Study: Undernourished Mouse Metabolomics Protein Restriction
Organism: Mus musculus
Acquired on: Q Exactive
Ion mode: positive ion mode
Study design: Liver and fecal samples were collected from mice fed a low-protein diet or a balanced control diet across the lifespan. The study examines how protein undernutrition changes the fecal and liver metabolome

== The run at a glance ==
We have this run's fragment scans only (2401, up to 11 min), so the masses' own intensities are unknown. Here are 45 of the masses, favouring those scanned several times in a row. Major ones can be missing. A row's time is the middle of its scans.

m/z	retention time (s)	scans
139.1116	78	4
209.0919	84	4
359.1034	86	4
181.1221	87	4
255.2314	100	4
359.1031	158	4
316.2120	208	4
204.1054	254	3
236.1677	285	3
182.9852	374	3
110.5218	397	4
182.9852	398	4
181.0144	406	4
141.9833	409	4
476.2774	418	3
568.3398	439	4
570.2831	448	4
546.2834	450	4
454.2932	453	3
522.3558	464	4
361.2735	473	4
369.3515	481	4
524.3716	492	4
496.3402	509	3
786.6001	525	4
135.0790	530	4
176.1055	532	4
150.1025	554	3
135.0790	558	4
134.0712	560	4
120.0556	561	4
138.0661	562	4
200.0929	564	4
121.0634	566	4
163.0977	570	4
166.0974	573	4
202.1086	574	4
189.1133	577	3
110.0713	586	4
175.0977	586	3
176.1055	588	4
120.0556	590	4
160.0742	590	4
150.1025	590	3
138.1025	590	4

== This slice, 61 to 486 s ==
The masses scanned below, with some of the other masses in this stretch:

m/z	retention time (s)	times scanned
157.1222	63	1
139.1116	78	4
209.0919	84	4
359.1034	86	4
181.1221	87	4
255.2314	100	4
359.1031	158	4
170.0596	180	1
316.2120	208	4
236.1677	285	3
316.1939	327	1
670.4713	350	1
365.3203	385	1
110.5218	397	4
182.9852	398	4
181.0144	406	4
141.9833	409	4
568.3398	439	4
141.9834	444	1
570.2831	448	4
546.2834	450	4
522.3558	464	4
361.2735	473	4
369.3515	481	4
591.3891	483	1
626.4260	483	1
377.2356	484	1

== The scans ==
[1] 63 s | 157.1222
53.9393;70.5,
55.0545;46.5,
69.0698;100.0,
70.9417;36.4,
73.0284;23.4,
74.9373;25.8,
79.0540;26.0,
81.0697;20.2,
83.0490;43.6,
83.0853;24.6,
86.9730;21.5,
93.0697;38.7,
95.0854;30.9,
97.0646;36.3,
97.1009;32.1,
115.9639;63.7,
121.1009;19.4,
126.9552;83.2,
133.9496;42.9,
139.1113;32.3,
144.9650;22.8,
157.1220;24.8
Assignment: Likely formula C9H16O2 ([M+H]+, ion C9H17O2+).
Fragment ions:
- 55.0545 C4H7+
- 69.0698 C5H9+
- 73.0284 C3H5O2+
- 79.0540 C6H7+
- 81.0697 C6H9+
- 83.0490 C5H7O+
- 83.0853 C6H11+
- 93.0697 C7H9+
- 95.0854 C7H11+
- 97.0646 C6H9O+
- 97.1009 C7H13+
- 121.1009 C9H13+
- 139.1113 C9H15O+
- 157.1220 precursor

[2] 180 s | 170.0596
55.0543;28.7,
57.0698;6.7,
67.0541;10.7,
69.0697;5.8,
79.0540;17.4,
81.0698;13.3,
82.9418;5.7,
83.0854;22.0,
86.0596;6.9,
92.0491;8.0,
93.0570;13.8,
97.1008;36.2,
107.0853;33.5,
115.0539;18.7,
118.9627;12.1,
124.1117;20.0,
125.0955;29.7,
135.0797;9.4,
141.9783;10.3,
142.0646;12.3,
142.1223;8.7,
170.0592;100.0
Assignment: Ion formula C11H8NO+; adduct and structure open. This scan alone may not settle the call.

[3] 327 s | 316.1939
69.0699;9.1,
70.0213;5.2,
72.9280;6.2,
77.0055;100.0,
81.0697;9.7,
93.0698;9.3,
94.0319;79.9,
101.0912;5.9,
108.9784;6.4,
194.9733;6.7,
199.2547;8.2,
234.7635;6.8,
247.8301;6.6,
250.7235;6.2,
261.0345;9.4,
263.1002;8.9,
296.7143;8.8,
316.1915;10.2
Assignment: Low-mass fragments fit 93.0698 C7H9+, 81.0697 C6H9+, 69.0699 C5H9+. Candidate ion formulas, none certain: C16H30NO3S+ 0.46.

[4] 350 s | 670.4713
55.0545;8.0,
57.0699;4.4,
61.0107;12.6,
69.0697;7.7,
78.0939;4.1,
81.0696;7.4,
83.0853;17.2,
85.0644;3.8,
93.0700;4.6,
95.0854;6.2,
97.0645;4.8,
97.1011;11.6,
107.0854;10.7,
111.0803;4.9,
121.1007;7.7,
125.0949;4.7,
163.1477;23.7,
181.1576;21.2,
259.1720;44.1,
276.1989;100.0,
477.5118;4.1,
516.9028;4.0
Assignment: Low-mass fragments fit 163.1477 C12H19+, 121.1007 C9H13+, 107.0854 C8H11+, 97.1011 C7H13+, 95.0854 C7H11+, 83.0853 C6H11+, 81.0696 C6H9+, 69.0697 C5H9+, 55.0545 C4H7+. Candidate ion formulas, none certain: C37H68NO7S+ 0.38.

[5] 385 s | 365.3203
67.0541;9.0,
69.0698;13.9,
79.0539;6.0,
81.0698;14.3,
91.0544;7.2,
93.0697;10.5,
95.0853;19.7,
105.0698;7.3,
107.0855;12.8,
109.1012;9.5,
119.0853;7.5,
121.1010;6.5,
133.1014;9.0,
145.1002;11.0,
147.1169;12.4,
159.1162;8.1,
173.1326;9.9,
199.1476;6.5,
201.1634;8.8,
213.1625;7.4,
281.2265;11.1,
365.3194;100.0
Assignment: Ion formula probably C27H41+.
Fragment ions:
- 67.0541 C5H7+
- 69.0698 C5H9+
- 79.0539 C6H7+
- 81.0698 C6H9+
- 91.0544 C7H7+
- 93.0697 C7H9+
- 95.0853 C7H11+
- 105.0698 C8H9+
- 107.0855 C8H11+
- 109.1012 C8H13+
- 119.0853 C9H11+
- 121.1010 C9H13+
- 133.1014 C10H13+
- 145.1002 C11H13+
- 147.1169 C11H15+
- 159.1162 C12H15+
- 173.1326 C13H17+
- 199.1476 C15H19+
- 201.1634 C15H21+
- 213.1625 C16H21+
- 281.2265 C21H29+
- 365.3194 precursor

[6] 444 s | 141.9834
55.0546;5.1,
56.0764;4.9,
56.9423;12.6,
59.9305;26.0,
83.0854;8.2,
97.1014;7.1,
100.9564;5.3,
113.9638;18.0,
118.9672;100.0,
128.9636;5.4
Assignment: Likely inorganic or metal-containing ion.

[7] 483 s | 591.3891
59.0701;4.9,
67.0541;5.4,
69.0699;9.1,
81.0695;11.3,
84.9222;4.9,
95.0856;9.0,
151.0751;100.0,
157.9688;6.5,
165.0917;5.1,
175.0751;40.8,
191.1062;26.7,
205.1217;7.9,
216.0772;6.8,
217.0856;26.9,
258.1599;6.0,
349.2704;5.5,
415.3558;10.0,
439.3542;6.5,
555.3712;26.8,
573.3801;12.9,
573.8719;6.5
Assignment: Ion formula probably C34H55O8+.
Fragment ions:
- 67.0541 C5H7+
- 69.0699 C5H9+
- 81.0695 C6H9+
- 95.0856 C7H11+
- 151.0751 C9H11O2+
- 165.0917 C10H13O2+
- 175.0751 C11H11O2+
- 191.1062 C12H15O2+
- 205.1217 C13H17O2+
- 217.0856 C13H13O3+
- 415.3558 C28H47O2+

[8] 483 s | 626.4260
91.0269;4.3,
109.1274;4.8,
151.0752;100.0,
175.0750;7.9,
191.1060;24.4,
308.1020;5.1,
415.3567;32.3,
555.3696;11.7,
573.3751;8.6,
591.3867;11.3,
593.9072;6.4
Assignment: Precursor loses H2O + NH3 to 591.3867. Low-mass fragments fit 151.0752 C9H11O2+.

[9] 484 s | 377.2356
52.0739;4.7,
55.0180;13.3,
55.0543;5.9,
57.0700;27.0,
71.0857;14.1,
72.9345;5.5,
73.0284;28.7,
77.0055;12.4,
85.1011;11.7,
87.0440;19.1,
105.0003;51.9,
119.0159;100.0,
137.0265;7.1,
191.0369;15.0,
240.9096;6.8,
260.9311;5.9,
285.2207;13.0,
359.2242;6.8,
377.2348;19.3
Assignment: Likely formula C19H36O5S ([M+H]+, ion C19H37O5S+). Likely class: Carboxylic acids and derivatives.
Fragment ions:
- 55.0180 C3H3O+
- 55.0543 C4H7+
- 57.0700 C4H9+
- 71.0857 C5H11+
- 73.0284 C3H5O2+
- 77.0055 C2H5OS+
- 85.1011 C6H13+
- 87.0440 C4H7O2+
- 105.0003 C3H5O2S+
- 119.0159 C4H7O2S+
- 137.0265 C4H9O3S+
- 191.0369 C7H11O4S+
- 359.2242 C19H35O4S+
- 377.2348 precursor

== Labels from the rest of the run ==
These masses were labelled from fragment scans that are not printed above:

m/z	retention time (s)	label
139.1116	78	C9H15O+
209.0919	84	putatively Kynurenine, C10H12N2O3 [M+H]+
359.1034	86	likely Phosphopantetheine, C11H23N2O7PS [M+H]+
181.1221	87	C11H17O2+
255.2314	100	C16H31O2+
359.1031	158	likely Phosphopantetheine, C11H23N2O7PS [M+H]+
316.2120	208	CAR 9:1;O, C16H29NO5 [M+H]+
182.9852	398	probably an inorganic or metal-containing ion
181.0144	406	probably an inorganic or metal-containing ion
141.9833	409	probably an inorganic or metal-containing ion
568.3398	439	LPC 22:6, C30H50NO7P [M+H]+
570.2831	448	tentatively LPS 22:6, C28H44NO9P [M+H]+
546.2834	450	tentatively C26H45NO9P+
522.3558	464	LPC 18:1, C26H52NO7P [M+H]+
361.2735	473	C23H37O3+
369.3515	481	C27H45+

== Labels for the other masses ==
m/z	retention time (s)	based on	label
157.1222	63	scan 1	probably C9H16O2 [M+H]+
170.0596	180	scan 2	probably C11H8NO+
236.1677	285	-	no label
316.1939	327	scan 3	no label
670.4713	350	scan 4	no label
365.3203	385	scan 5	tentatively C27H41+
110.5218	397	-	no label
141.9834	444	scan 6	probably an inorganic or metal-containing ion
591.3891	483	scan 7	tentatively C34H55O8+
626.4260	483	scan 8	no label
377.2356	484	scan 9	probably C19H36O5S [M+H]+